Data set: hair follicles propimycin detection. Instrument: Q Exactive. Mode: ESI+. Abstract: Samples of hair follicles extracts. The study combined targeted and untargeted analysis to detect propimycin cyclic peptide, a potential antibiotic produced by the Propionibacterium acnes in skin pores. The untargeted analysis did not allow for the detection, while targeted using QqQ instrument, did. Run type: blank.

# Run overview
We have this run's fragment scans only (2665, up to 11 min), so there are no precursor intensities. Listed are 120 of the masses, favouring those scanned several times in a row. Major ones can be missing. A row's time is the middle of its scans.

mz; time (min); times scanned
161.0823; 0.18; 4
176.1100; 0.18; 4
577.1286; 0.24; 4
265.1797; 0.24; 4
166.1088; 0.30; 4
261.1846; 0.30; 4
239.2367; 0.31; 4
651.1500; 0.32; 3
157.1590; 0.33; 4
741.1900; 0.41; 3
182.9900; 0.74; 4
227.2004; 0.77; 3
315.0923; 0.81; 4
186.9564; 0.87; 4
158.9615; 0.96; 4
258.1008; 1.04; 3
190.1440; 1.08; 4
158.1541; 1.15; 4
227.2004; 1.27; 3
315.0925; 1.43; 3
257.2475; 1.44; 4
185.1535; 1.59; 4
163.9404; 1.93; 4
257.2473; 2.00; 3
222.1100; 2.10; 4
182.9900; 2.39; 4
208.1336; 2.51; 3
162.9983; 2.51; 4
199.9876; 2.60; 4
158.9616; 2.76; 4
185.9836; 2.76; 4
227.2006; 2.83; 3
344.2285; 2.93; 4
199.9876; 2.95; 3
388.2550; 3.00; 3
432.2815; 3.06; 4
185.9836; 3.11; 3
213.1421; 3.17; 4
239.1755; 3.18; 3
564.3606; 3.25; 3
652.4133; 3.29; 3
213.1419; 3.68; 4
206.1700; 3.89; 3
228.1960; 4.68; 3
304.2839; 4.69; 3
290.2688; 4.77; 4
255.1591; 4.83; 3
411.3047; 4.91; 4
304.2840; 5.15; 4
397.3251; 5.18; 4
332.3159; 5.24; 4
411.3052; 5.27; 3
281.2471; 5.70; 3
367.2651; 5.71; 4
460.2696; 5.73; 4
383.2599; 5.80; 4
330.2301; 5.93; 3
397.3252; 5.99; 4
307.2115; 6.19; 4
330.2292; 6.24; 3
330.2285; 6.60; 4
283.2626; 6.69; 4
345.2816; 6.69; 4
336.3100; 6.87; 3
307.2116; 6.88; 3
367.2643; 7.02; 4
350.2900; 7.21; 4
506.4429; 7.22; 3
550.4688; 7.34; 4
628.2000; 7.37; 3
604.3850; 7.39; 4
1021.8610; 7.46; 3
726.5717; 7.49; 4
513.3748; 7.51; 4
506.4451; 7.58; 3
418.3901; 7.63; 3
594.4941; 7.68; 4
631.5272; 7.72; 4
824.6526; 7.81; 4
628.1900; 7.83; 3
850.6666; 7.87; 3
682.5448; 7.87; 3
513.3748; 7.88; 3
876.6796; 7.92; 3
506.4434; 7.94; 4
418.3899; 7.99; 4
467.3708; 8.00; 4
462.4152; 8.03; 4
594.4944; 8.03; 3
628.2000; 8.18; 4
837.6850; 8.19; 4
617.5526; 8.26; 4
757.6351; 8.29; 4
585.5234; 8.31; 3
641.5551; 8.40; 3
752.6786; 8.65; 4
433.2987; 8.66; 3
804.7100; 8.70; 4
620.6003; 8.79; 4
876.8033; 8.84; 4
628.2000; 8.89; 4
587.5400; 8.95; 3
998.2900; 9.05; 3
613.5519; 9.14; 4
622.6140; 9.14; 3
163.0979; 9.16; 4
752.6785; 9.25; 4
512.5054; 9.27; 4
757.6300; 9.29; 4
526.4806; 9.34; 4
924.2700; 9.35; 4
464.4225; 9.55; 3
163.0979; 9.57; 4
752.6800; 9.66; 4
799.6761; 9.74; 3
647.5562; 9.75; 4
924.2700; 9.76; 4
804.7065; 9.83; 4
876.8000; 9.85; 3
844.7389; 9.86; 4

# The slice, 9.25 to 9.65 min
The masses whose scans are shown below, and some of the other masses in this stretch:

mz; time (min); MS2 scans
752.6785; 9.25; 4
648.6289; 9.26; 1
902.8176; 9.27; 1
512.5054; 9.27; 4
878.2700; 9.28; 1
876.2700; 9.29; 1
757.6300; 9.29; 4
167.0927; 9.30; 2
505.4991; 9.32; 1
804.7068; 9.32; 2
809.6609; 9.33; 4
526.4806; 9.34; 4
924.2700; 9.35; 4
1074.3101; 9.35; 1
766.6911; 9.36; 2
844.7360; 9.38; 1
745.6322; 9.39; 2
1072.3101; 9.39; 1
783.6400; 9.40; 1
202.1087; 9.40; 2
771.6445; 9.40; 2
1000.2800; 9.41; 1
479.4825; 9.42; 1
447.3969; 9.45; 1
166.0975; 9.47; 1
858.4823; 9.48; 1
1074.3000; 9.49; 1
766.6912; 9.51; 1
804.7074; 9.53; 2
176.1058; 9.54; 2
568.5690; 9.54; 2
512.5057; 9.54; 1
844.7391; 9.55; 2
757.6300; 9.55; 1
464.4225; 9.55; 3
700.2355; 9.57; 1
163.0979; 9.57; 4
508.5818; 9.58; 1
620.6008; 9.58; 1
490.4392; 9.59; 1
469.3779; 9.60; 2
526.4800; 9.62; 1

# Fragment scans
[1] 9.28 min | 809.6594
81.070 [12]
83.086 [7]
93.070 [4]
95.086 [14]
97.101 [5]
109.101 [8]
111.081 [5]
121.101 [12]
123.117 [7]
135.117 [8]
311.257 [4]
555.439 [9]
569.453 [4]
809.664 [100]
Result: Ion C50H90NaO6+, likely [M+Na]+ of C50H90O6; structure open. (p = 0.88). Likely class: Glycerolipids.
Assigned peaks:
- 81.070 C6H9+
- 83.086 C6H11+
- 93.070 C7H9+
- 95.086 C7H11+
- 97.101 C7H13+
- 109.101 C8H13+
- 111.081 C7H11O+
- 121.101 C9H13+
- 123.117 C9H15+
- 135.117 C10H15+
- 809.664 C50H90NaO6+ precursor

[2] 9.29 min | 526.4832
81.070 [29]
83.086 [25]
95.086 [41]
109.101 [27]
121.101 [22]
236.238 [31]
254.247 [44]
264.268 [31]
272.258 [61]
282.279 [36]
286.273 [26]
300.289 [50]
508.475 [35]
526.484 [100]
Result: Level 4: C32H64NO4+.
Assigned peaks:
- 81.070 C6H9+
- 83.086 C6H11+
- 95.086 C7H11+
- 109.101 C8H13+
- 121.101 C9H13+
- 236.238 C16H30N+
- 254.247 C16H32NO+
- 264.268 C18H34N+
- 272.258 C16H34NO2+
- 282.279 C18H36NO+
- 286.273 C17H36NO2+
- 300.289 C18H38NO2+
- 508.475 C32H62NO3+
- 526.484 C32H64NO4+ precursor

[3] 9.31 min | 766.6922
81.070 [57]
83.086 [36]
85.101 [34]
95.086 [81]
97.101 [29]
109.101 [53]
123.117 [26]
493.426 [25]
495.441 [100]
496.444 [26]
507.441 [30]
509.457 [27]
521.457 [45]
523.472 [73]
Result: triacylglycerol; TG 44:1; C47H88O6; [M+NH4]+.
Assigned peaks:
- 81.070 C6H9+
- 83.086 C6H11+
- 85.101 C6H13+
- 95.086 C7H11+
- 97.101 C7H13+
- 109.101 C8H13+
- 123.117 C9H15+
- 493.426 C31H57O4+
- 495.441 C31H59O4+
- 507.441 C32H59O4+
- 509.457 C32H61O4+
- 521.457 C33H61O4+
- 523.472 C33H63O4+

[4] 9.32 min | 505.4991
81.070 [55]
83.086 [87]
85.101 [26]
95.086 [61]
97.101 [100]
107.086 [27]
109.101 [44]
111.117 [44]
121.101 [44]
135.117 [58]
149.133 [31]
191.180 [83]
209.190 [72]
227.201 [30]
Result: Ion C34H65O2+, likely [M+H]+ of C34H64O2; structure open. (p = 0.80). Likely class: Fatty Acyls.
Assigned peaks:
- 81.070 C6H9+
- 83.086 C6H11+
- 85.101 C6H13+
- 95.086 C7H11+
- 97.101 C7H13+
- 107.086 C8H11+
- 109.101 C8H13+
- 111.117 C8H15+
- 121.101 C9H13+
- 135.117 C10H15+
- 149.133 C11H17+
- 191.180 C14H23+
- 209.190 C14H25O+
- 227.201 C14H27O2+

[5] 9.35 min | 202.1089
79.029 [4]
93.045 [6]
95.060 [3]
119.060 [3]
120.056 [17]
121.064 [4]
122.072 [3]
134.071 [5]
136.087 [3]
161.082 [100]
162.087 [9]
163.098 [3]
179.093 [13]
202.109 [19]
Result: The ion is C10H12N5+. (p = 0.99).
Assigned peaks:
- 93.045 C5H5N2+
- 120.056 C6H6N3+
- 134.071 C7H8N3+
- 161.082 C8H9N4+
- 202.109 C10H12N5+ precursor

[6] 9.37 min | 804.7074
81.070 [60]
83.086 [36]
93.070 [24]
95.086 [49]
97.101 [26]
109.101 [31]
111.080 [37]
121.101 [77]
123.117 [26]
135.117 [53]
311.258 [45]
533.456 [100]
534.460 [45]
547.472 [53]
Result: [M+NH4]+ of TG 47:3, C50H90O6 (rule-based lipid annotation).
Assigned peaks:
- 81.070 C6H9+
- 83.086 C6H11+
- 93.070 C7H9+
- 95.086 C7H11+
- 97.101 C7H13+
- 109.101 C8H13+
- 111.080 C7H11O+
- 121.101 C9H13+
- 123.117 C9H15+
- 135.117 C10H15+
- 311.258 C19H35O3+
- 533.456 C34H61O4+
- 547.472 C35H63O4+

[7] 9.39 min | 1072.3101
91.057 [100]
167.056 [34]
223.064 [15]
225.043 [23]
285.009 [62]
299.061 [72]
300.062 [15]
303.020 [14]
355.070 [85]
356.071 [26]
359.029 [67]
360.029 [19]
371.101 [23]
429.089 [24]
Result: Likely siloxane background ion. (p = 0.95)

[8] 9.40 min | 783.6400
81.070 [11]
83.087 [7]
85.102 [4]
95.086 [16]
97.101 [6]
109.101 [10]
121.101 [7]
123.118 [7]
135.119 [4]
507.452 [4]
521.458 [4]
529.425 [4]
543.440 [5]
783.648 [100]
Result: Ion formula probably C48H88NaO6+.
Assigned peaks:
- 81.070 C6H9+
- 83.087 C6H11+
- 85.102 C6H13+
- 95.086 C7H11+
- 97.101 C7H13+
- 109.101 C8H13+
- 121.101 C9H13+
- 123.118 C9H15+
- 135.119 C10H15+
- 507.452 C34H60NaO+
- 783.648 C48H88NaO6+ precursor

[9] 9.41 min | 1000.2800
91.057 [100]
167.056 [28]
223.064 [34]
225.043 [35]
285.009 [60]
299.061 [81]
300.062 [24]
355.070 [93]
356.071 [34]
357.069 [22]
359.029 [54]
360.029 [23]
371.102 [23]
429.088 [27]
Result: Likely siloxane background ion. (p = 0.95)

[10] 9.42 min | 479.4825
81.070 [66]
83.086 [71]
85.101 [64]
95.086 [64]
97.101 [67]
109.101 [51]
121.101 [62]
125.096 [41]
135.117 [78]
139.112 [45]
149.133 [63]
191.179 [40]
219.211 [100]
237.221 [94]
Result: Ion C32H63O2+, likely [M+H]+ of C32H62O2; structure open. (p = 0.80). Likely class: Fatty Acyls.
Assigned peaks:
- 81.070 C6H9+
- 83.086 C6H11+
- 85.101 C6H13+
- 95.086 C7H11+
- 97.101 C7H13+
- 109.101 C8H13+
- 121.101 C9H13+
- 125.096 C8H13O+
- 135.117 C10H15+
- 139.112 C9H15O+
- 149.133 C11H17+
- 191.179 C14H23+
- 219.211 C16H27+
- 237.221 C16H29O+

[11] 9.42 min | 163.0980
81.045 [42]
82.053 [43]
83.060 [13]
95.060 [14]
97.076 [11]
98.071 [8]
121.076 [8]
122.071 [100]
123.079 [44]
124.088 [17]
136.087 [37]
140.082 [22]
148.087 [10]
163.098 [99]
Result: The ion is C8H11N4+. (p = 1.00).
Assigned peaks:
- 81.045 C4H5N2+
- 83.060 C4H7N2+
- 95.060 C5H7N2+
- 97.076 C5H9N2+
- 98.071 C4H8N3+
- 121.076 C7H9N2+
- 122.071 C6H8N3+
- 124.088 C6H10N3+
- 136.087 C7H10N3+
- 163.098 C8H11N4+ precursor

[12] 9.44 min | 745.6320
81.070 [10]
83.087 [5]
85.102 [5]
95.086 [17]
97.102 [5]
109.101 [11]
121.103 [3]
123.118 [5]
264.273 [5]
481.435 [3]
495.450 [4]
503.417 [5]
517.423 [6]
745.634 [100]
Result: Ion formula probably C47H85O6+. Another ion of the same compound would help confirm this. (p = 0.69).
Assigned peaks:
- 81.070 C6H9+
- 83.087 C6H11+
- 85.102 C6H13+
- 95.086 C7H11+
- 97.102 C7H13+
- 109.101 C8H13+
- 121.103 C9H13+
- 123.118 C9H15+
- 517.423 C33H57O4+
- 745.634 C47H85O6+ precursor

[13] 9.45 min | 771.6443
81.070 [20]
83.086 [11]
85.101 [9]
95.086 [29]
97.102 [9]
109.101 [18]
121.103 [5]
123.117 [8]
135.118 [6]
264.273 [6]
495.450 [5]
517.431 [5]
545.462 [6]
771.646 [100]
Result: Ion formula probably C47H88NaO6+. (p = 0.59). Likely class: Glycerolipids.
Assigned peaks:
- 81.070 C6H9+
- 83.086 C6H11+
- 85.101 C6H13+
- 95.086 C7H11+
- 97.102 C7H13+
- 109.101 C8H13+
- 121.103 C9H13+
- 123.117 C9H15+
- 135.118 C10H15+
- 495.450 C33H60NaO+
- 545.462 C35H61O4+
- 771.646 C47H88NaO6+ precursor

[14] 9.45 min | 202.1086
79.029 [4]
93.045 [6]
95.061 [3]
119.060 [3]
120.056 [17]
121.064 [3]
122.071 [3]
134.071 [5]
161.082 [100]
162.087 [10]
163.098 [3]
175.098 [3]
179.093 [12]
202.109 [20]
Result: The ion is C10H12N5+. (p = 0.99).
Assigned peaks:
- 93.045 C5H5N2+
- 120.056 C6H6N3+
- 134.071 C7H8N3+
- 161.082 C8H9N4+
- 202.109 C10H12N5+ precursor

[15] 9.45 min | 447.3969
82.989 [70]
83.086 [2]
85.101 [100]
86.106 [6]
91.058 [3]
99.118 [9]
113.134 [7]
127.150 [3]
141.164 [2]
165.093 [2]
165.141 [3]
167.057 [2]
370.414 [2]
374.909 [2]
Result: Ion formula probably C26H56O3P+. (p = 0.56).
Ranked candidates for C26H55O3P [M+H]+:
- ditridecyl hydrogen phosphite, CCCCCCCCCCCCCOP(O)OCCCCCCCCCCCCC (0.21)
- didodecyl ethyl phosphite, CCCCCCCCCCCCOP(OCC)OCCCCCCCCCCCC (0.07)
- not listed (0.72)
Assigned peaks:
- 82.989 H4O3P+
- 85.101 C6H13+
- 99.118 C7H15+
- 113.134 C8H17+

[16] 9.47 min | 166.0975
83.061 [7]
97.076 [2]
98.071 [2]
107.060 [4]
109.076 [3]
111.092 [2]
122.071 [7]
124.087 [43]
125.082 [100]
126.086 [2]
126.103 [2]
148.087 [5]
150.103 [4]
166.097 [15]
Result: Mass differences fit C2H2O to 124.087. Tentative formulas, best first: C8H12N3O+, score 0.68. If right, neutral C8H11N3O, [M+H]+. If C8H12N3O+: fragments: 148.087 C8H10N3+, 124.087 C6H10N3+, 122.071 C6H8N3+, 107.060 C6H7N2+, 83.061 C4H7N2+.

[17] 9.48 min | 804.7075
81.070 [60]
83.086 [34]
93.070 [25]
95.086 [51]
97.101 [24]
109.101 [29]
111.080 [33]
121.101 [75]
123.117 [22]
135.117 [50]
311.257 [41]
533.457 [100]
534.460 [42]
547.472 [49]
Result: Lipid: TG 47:3 (C50H90O6, [M+NH4]+).
Assigned peaks:
- 81.070 C6H9+
- 83.086 C6H11+
- 93.070 C7H9+
- 95.086 C7H11+
- 97.101 C7H13+
- 109.101 C8H13+
- 111.080 C7H11O+
- 121.101 C9H13+
- 123.117 C9H15+
- 135.117 C10H15+
- 311.257 C19H35O3+
- 533.457 C34H61O4+
- 547.472 C35H63O4+

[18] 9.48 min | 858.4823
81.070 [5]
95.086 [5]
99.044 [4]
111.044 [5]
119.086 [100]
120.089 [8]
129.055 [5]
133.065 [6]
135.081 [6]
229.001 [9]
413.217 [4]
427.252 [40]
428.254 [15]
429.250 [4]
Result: Ion formula probably C43H72NO16+. Another ion of the same compound would help confirm this. (p = 0.70).
Assigned peaks:
- 81.070 C6H9+
- 95.086 C7H11+
- 111.044 C6H7O2+
- 119.086 C9H11+
- 129.055 C6H9O3+
- 133.065 C9H9O+
- 135.081 C9H11O+
- 413.217 C21H33O8+
- 429.250 C22H37O8+

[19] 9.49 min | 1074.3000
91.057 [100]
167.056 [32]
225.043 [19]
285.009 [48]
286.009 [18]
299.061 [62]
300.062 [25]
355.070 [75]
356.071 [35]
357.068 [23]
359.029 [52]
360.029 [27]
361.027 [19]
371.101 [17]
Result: Likely siloxane background ion. (p = 0.95)

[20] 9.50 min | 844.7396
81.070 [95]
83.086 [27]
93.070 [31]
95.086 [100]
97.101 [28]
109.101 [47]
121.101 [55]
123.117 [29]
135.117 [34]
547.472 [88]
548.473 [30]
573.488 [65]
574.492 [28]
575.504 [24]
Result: The ion is C53H98NO6+. (p = 1.00). Likely class: Glycerolipids.
Assigned peaks:
- 81.070 C6H9+
- 83.086 C6H11+
- 93.070 C7H9+
- 95.086 C7H11+
- 97.101 C7H13+
- 109.101 C8H13+
- 121.101 C9H13+
- 123.117 C9H15+
- 135.117 C10H15+
- 547.472 C35H63O4+
- 573.488 C37H65O4+
- 575.504 C37H67O4+

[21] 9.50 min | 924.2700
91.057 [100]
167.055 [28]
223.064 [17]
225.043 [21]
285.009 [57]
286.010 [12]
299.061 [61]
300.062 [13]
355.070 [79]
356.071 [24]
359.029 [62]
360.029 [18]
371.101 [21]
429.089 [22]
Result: Likely siloxane background ion. (p = 0.95)

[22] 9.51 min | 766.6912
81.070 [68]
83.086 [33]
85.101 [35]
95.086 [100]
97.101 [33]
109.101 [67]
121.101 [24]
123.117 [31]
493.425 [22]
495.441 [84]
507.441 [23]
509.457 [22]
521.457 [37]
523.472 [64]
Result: triacylglycerol; TG 44:1; C47H88O6; [M+NH4]+.
Assigned peaks:
- 81.070 C6H9+
- 83.086 C6H11+
- 85.101 C6H13+
- 95.086 C7H11+
- 97.101 C7H13+
- 109.101 C8H13+
- 121.101 C9H13+
- 123.117 C9H15+
- 493.425 C31H57O4+
- 495.441 C31H59O4+
- 507.441 C32H59O4+
- 509.457 C32H61O4+
- 521.457 C33H61O4+
- 523.472 C33H63O4+

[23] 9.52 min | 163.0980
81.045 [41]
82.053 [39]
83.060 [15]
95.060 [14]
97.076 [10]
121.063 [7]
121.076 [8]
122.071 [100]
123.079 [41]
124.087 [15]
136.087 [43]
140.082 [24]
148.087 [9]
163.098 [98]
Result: The ion is C8H11N4+. (p = 1.00).
Assigned peaks:
- 81.045 C4H5N2+
- 83.060 C4H7N2+
- 95.060 C5H7N2+
- 97.076 C5H9N2+
- 121.076 C7H9N2+
- 122.071 C6H8N3+
- 124.087 C6H10N3+
- 136.087 C7H10N3+
- 163.098 C8H11N4+ precursor

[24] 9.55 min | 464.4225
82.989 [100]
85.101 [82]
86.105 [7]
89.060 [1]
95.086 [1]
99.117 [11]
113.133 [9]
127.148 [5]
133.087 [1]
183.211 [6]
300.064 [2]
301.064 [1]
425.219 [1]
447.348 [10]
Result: Ion C26H59NO3P+, likely [M+NH4]+ of C26H55O3P; structure open. Another ion of the same compound would help confirm this. (p = 0.80).
Assigned peaks:
- 82.989 H4O3P+
- 85.101 C6H13+
- 99.117 C7H15+
- 113.133 C8H17+
- 127.148 C9H19+
- 183.211 C13H27+

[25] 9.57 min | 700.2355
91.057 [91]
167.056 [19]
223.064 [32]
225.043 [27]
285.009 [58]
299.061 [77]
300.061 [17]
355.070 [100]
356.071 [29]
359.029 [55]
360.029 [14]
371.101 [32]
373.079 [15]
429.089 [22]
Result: Likely siloxane background ion. (p = 0.95)

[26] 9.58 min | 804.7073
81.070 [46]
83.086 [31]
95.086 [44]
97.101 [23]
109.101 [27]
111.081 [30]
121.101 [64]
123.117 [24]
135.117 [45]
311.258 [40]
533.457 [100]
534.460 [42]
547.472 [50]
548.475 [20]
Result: Level 3: TG 47:3 | C50H90O6 | [M+NH4]+.
Assigned peaks:
- 81.070 C6H9+
- 83.086 C6H11+
- 95.086 C7H11+
- 97.101 C7H13+
- 109.101 C8H13+
- 111.081 C7H11O+
- 121.101 C9H13+
- 123.117 C9H15+
- 135.117 C10H15+
- 311.258 C19H35O3+
- 533.457 C34H61O4+
- 547.472 C35H63O4+

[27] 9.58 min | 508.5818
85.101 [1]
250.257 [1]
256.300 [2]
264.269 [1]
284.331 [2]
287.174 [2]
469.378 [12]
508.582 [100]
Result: Ion formula probably C35H74N+.

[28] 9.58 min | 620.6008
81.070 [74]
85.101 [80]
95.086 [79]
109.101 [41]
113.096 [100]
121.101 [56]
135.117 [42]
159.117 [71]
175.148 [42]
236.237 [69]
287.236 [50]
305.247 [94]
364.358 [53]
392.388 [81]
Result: Tentative formulas, best first: C40H78NO3+, score 0.56. If C40H78NO3+: assigned ions: 392.388 C26H50NO+, 364.358 C24H46NO+, 305.247 C20H33O2+, 287.236 C20H31O+, 236.237 C16H30N+, 175.148 C13H19+, 159.117 C12H15+, 135.117 C10H15+, 121.101 C9H13+, 113.096 C7H13O+, 109.101 C8H13+, 95.086 C7H11+, 85.101 C6H13+, 81.070 C6H9+.

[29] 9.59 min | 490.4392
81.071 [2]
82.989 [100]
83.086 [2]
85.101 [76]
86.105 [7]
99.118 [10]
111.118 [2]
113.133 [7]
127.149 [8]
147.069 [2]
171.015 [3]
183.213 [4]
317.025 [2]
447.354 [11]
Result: By mass alone: 127.149 C9H19+, 113.133 C8H17+, 99.118 C7H15+, 85.101 C6H13+.

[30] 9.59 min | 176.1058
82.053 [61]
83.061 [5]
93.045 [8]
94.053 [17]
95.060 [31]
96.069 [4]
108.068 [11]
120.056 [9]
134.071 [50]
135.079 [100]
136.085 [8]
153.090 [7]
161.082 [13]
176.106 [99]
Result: The ion is C9H15NNaO+. Another ion of the same compound would help confirm this. (p = 0.93)

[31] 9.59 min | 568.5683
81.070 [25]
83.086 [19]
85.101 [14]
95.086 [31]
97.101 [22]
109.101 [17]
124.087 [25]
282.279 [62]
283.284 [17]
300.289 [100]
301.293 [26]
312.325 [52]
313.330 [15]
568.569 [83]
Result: Ion formula probably C36H74NO3+. A better scan would help confirm this. (p = 0.63).
Assigned peaks:
- 81.070 C6H9+
- 83.086 C6H11+
- 85.101 C6H13+
- 95.086 C7H11+
- 97.101 C7H13+
- 109.101 C8H13+
- 282.279 C18H36NO+
- 300.289 C18H38NO2+
- 312.325 C20H42NO+
- 568.569 C36H74NO3+ precursor

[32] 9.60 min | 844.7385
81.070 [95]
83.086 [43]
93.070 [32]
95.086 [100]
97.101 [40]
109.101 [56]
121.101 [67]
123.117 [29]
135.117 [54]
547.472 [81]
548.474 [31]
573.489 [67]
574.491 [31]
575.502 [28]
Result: Level 3: TG 50:4 | C53H94O6 | [M+NH4]+.
Assigned peaks:
- 81.070 C6H9+
- 83.086 C6H11+
- 93.070 C7H9+
- 95.086 C7H11+
- 97.101 C7H13+
- 109.101 C8H13+
- 121.101 C9H13+
- 123.117 C9H15+
- 135.117 C10H15+
- 547.472 C35H63O4+
- 573.489 C37H65O4+
- 575.502 C37H67O4+

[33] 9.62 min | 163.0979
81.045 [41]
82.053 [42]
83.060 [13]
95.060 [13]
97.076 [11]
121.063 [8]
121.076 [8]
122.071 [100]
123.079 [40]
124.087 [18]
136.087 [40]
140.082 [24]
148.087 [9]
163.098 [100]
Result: The ion is C8H11N4+. (p = 1.00).
Assigned peaks:
- 81.045 C4H5N2+
- 83.060 C4H7N2+
- 95.060 C5H7N2+
- 97.076 C5H9N2+
- 121.076 C7H9N2+
- 122.071 C6H8N3+
- 124.087 C6H10N3+
- 136.087 C7H10N3+
- 163.098 C8H11N4+ precursor

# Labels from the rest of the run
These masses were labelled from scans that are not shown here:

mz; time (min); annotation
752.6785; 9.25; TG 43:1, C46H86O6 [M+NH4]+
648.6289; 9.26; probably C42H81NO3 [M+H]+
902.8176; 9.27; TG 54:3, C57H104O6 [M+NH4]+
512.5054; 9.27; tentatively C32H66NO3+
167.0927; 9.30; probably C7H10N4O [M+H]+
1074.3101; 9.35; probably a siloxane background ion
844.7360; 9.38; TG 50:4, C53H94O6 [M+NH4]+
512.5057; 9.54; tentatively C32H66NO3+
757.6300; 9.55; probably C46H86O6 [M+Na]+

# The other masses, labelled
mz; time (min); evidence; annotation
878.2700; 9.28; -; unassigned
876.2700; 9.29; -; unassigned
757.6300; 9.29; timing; probably [M+Na]+ of the molecule that gives 752.6785 (TG 43:1)
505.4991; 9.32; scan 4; probably C34H64O2 [M+H]+
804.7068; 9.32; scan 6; TG 47:3, C50H90O6 [M+NH4]+
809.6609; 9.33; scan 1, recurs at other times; probably C50H90O6 [M+Na]+ (perhaps background, or a peak's tail)
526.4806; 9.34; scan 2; C32H64NO4+
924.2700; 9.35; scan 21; probably a siloxane background ion
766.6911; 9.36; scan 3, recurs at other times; TG 44:1, C47H88O6 [M+NH4]+ (perhaps background, or a peak's tail)
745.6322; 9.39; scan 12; tentatively C47H85O6+
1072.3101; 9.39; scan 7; probably a siloxane background ion
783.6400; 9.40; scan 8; tentatively C48H88NaO6+
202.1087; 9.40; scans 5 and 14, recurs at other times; C10H12N5+ (perhaps background, or a peak's tail)
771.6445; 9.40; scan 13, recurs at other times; tentatively C47H88NaO6+ (perhaps background, or a peak's tail)
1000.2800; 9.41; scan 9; probably a siloxane background ion
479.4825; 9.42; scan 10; probably C32H62O2 [M+H]+
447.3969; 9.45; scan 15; tentatively C26H56O3P+
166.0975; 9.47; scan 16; unassigned
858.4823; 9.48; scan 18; tentatively C43H72NO16+
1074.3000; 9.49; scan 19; probably a siloxane background ion
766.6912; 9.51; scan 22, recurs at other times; TG 44:1, C47H88O6 [M+NH4]+ (perhaps background, or a peak's tail)
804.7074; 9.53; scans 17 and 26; TG 47:3, C50H90O6 [M+NH4]+
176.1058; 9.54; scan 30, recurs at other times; probably C9H15NNaO+ (perhaps background, or a peak's tail)
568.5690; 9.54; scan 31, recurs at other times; tentatively C36H74NO3+ (perhaps background, or a peak's tail)
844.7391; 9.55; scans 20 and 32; TG 50:4, C53H94O6 [M+NH4]+
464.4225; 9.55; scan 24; probably C26H55O3P [M+NH4]+
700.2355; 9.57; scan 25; probably a siloxane background ion
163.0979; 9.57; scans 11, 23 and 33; C8H11N4+
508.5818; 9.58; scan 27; tentatively C35H74N+
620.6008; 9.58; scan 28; unassigned
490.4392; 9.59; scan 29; unassigned
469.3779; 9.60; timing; probably [M+Na]+ of the molecule that gives 464.4225 (C26H55O3P)
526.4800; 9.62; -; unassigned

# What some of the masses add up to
- At 9.25 min, 2 masses probably come from one molecule, TG 43:1 (C46H86O6): 752.6785 [M+NH4]+ and 757.6300 [M+Na]+.
- At 9.55 min, 2 masses probably come from one molecule, C26H55O3P: 464.4225 [M+NH4]+ and 469.3779 [M+Na]+.